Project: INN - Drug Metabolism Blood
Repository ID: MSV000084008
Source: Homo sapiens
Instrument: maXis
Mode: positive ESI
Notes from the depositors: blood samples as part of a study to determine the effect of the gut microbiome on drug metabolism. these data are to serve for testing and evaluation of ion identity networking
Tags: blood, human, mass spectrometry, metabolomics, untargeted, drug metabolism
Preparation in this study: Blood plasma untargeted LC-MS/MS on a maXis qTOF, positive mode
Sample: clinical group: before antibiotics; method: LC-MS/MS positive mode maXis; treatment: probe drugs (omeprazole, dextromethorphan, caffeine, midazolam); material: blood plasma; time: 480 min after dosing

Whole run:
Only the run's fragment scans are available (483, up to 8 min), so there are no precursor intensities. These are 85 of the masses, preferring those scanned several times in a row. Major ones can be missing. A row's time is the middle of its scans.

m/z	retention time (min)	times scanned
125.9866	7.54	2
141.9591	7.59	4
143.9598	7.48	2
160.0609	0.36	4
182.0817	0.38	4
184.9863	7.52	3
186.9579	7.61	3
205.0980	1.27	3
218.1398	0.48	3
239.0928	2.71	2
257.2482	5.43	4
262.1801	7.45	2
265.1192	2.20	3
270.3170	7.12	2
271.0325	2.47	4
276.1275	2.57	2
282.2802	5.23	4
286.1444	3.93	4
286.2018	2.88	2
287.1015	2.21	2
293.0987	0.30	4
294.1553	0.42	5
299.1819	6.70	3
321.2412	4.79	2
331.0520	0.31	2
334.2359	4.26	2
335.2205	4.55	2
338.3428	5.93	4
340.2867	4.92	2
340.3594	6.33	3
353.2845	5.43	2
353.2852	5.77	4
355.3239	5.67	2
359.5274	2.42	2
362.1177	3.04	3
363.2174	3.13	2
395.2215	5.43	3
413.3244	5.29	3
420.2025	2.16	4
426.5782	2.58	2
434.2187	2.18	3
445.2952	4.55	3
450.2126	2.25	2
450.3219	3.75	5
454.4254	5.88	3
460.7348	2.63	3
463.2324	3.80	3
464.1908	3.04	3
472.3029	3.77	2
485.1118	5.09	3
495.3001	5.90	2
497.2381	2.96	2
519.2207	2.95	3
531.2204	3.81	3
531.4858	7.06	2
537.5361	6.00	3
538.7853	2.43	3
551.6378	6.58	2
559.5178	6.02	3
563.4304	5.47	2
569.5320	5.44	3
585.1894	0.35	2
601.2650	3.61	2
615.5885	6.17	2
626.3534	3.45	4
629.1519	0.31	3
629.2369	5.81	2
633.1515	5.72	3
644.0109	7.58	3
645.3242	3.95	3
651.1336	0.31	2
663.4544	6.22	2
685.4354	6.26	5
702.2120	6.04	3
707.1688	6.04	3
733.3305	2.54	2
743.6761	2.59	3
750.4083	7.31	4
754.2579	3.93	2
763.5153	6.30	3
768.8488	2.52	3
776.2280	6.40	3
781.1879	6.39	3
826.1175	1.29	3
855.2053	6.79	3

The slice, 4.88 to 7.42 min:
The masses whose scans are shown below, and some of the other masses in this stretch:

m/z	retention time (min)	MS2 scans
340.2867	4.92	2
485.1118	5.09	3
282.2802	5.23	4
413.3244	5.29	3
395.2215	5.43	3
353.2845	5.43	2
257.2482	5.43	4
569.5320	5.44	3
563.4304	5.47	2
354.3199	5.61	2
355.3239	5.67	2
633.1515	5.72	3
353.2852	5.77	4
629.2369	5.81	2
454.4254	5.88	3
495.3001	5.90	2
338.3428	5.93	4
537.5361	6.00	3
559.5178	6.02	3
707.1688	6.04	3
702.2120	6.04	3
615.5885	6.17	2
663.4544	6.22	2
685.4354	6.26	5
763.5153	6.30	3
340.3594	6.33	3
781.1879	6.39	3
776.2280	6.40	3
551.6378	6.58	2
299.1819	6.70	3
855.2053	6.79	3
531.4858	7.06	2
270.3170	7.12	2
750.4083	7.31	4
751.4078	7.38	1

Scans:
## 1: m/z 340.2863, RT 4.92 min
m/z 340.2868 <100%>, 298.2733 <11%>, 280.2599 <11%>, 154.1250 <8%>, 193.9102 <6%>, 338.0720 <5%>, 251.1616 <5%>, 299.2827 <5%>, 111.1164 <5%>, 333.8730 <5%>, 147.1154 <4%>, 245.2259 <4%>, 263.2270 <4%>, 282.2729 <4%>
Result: Tentative composition C20H38NO3+. A better scan would help confirm this.

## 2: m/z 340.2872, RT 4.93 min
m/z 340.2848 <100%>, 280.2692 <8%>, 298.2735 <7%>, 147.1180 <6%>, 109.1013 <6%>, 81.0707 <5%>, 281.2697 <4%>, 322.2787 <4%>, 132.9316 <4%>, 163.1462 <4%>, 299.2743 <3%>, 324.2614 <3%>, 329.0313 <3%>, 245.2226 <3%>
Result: Tentative composition C20H38NO3+. A better scan would help confirm this.

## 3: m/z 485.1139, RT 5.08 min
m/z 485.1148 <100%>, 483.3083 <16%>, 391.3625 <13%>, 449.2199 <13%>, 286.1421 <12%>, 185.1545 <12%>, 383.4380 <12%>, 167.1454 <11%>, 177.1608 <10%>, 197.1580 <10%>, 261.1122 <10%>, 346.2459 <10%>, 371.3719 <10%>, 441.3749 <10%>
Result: Tentative composition C23H21F3N2NaO3S+. Another ion of the same compound would help confirm this.

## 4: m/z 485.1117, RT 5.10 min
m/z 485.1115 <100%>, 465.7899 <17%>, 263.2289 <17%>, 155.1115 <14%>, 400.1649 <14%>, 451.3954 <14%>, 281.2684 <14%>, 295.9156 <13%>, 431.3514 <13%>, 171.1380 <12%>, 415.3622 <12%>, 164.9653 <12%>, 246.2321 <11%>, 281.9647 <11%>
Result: Tentative composition C23H21F3N2NaO3S+. Another ion of the same compound would help confirm this.

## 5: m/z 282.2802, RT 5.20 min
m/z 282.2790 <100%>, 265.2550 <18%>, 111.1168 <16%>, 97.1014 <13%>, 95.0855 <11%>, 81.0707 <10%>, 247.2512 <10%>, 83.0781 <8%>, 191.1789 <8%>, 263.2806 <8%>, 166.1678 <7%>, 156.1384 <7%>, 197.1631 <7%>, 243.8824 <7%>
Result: Tentative composition C18H36NO+.

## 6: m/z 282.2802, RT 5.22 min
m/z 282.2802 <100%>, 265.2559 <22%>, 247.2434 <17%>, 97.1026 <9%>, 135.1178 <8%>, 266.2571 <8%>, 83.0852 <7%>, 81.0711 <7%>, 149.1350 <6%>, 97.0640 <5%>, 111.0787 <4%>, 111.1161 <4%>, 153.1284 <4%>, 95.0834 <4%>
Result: Ion C18H36NO+, likely [M+H]+ of C18H35NO; structure open. Confidence 0.84. Class: Fatty Acyls.
Peak formulas, by exact mass:
282.2802 = C18H36NO+ (precursor)
247.2434 = C18H31+
153.1284 = C10H17O+
135.1178 = C10H15+
111.1161 = C8H15+
111.0787 = C7H11O+
97.1026 = C7H13+
97.0640 = C6H9O+
83.0852 = C6H11+
81.0711 = C6H9+

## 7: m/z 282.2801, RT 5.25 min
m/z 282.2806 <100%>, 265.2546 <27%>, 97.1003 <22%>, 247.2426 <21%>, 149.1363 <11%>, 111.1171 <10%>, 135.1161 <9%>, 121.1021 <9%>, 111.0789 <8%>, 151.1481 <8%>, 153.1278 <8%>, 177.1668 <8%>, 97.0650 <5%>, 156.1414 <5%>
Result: A weak lead: FA 18:1 amide, C18H35NO, [M+H]+. Confidence 0.56.
Peak formulas, by exact mass:
282.2806 = C18H36NO+ (precursor)
265.2546 = C18H33O+
247.2426 = C18H31+
153.1278 = C10H17O+
151.1481 = C11H19+
135.1161 = C10H15+
121.1021 = C9H13+
111.1171 = C8H15+
111.0789 = C7H11O+
97.1003 = C7H13+
97.0650 = C6H9O+

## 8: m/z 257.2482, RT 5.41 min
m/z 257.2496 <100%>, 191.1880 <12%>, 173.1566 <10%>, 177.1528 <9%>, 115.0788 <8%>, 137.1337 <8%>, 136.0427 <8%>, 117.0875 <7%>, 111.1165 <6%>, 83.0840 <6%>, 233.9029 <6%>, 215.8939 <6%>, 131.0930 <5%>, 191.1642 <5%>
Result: Ion formula C16H33O2+; adduct and structure open. A better scan would help confirm this.

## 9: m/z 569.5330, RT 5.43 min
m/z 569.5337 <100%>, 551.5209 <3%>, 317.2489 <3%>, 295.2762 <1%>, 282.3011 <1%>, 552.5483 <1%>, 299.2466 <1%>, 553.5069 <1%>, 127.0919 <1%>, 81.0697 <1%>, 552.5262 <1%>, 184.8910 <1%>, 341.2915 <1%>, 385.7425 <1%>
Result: Neutral losses: H2O to 551.5209. No formula scored well. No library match.

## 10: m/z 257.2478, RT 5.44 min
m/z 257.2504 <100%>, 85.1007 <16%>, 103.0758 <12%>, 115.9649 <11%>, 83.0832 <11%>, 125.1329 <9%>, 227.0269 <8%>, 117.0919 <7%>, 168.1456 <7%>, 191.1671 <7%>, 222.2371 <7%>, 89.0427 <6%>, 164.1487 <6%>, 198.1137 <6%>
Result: Ion C16H33O2+, likely [M+H]+ of C16H32O2; structure open.

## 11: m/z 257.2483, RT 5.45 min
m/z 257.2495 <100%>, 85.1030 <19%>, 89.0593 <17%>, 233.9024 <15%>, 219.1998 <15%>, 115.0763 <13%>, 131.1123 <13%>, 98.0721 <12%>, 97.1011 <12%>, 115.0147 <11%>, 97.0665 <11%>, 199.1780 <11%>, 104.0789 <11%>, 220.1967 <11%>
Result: Ion formula C16H33O2+; adduct and structure open. A better scan would help confirm this.

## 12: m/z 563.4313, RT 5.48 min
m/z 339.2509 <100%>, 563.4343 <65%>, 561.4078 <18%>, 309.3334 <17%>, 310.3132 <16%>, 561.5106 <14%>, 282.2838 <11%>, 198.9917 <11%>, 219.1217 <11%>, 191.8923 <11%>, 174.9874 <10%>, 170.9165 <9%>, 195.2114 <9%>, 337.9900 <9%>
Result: Tentative composition C32H60NaO6+. A better scan would help confirm this. Confidence 0.71.
Peak formulas, by exact mass:
563.4343 = C32H60NaO6+ (precursor)
219.1217 = C10H19O5+
195.2114 = C14H27+

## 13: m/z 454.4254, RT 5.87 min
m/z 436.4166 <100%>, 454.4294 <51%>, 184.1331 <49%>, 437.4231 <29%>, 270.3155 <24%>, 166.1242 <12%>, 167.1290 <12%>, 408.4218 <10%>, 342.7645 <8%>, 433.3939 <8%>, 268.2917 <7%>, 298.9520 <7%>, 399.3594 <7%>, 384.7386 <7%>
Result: Tentative composition C28H56NO3+. Confidence 0.83.
Peak formulas, by exact mass:
454.4294 = C28H56NO3+ (precursor)
436.4166 = C28H54NO2+
408.4218 = C27H54NO+
270.3155 = C18H40N+
184.1331 = C10H18NO2+
166.1242 = C10H16NO+

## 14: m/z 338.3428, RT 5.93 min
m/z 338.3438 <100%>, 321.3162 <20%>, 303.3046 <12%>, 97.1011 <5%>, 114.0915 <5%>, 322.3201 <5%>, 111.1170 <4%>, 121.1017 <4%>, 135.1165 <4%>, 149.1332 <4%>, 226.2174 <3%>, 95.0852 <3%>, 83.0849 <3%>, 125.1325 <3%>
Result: Ion C22H44NO+, likely [M+H]+ of C22H43NO; structure open. Confidence 0.97. Class: Fatty Acyls.
Peak formulas, by exact mass:
338.3438 = C22H44NO+ (precursor)
321.3162 = C22H41O+
303.3046 = C22H39+
226.2174 = C14H28NO+
149.1332 = C11H17+
135.1165 = C10H15+
125.1325 = C9H17+
121.1017 = C9H13+
114.0915 = C6H12NO+
111.1170 = C8H15+
97.1011 = C7H13+
95.0852 = C7H11+
83.0849 = C6H11+

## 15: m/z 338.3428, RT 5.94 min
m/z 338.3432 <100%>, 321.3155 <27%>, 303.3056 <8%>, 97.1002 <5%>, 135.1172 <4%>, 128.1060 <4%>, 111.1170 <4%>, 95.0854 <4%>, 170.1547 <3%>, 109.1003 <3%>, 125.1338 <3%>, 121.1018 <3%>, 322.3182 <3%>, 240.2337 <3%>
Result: Lipid FA 22:1 amide (C22H43NO, [M+H]+); chains and positions are not fixed. Confidence 0.95.
Peak formulas, by exact mass:
338.3432 = C22H44NO+ (precursor)
321.3155 = C22H41O+
303.3056 = C22H39+
240.2337 = C15H30NO+
170.1547 = C10H20NO+
135.1172 = C10H15+
128.1060 = C7H14NO+
125.1338 = C9H17+
121.1018 = C9H13+
111.1170 = C8H15+
109.1003 = C8H13+
97.1002 = C7H13+
95.0854 = C7H11+

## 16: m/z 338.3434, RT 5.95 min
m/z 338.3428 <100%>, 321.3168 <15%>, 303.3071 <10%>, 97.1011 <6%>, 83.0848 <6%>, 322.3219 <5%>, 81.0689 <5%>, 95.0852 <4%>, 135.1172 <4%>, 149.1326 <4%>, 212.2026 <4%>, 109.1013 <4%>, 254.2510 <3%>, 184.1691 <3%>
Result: Ion C22H44NO+, likely [M+H]+ of C22H43NO; structure open. Confidence 0.96. Class: Fatty Acyls.
Peak formulas, by exact mass:
338.3428 = C22H44NO+ (precursor)
321.3168 = C22H41O+
303.3071 = C22H39+
212.2026 = C13H26NO+
184.1691 = C11H22NO+
149.1326 = C11H17+
135.1172 = C10H15+
109.1013 = C8H13+
97.1011 = C7H13+
95.0852 = C7H11+
83.0848 = C6H11+
81.0689 = C6H9+

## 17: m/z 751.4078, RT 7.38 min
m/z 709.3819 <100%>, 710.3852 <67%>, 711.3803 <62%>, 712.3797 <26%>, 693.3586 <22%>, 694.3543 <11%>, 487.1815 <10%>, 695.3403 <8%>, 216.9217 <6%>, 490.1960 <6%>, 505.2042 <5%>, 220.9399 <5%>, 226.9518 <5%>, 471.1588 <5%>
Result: No formula scored well. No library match.

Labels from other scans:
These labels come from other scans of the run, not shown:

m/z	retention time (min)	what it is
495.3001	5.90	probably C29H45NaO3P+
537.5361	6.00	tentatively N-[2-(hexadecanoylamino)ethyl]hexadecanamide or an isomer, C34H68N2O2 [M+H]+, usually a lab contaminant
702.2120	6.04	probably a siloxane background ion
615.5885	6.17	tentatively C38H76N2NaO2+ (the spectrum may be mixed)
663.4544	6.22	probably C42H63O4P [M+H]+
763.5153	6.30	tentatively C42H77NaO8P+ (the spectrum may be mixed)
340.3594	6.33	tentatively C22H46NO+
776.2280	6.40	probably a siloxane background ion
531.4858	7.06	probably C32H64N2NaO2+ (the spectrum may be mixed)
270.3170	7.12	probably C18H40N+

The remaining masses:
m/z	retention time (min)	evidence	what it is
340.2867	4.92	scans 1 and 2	tentatively C20H38NO3+
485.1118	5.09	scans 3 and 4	tentatively C23H21F3N2NaO3S+
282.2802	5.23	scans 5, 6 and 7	tentatively FA 18:1 amide, C18H35NO [M+H]+, usually a lab contaminant
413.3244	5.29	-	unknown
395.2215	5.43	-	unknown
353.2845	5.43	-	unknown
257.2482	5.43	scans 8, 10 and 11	probably C16H32O2 [M+H]+
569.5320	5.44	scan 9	unknown
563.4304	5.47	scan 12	tentatively C32H60NaO6+
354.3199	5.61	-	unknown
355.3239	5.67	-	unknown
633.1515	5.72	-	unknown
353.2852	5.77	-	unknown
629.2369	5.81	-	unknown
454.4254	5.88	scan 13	tentatively C28H56NO3+
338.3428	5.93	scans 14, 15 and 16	FA 22:1 amide, C22H43NO [M+H]+, usually a lab contaminant
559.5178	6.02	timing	probably [M+Na]+ of the molecule that gives 537.5361 (tentatively N-[2-(hexadecanoylamino)ethyl]hexadecanamide or an isomer), usually a lab contaminant
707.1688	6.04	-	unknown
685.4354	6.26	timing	probably [M+Na]+ of the molecule that gives 663.4544 (C42H63O4P)
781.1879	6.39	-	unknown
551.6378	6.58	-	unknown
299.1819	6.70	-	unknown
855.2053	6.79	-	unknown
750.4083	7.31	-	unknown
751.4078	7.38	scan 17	unknown

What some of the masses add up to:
- At 6.00 min, 2 masses probably come from one molecule, tentatively N-[2-(hexadecanoylamino)ethyl]hexadecanamide or an isomer (C34H68N2O2), usually a lab contaminant: 537.5361 [M+H]+ and 559.5178 [M+Na]+.
- At 6.22 min, 2 masses probably come from one molecule, C42H63O4P: 663.4544 [M+H]+ and 685.4354 [M+Na]+.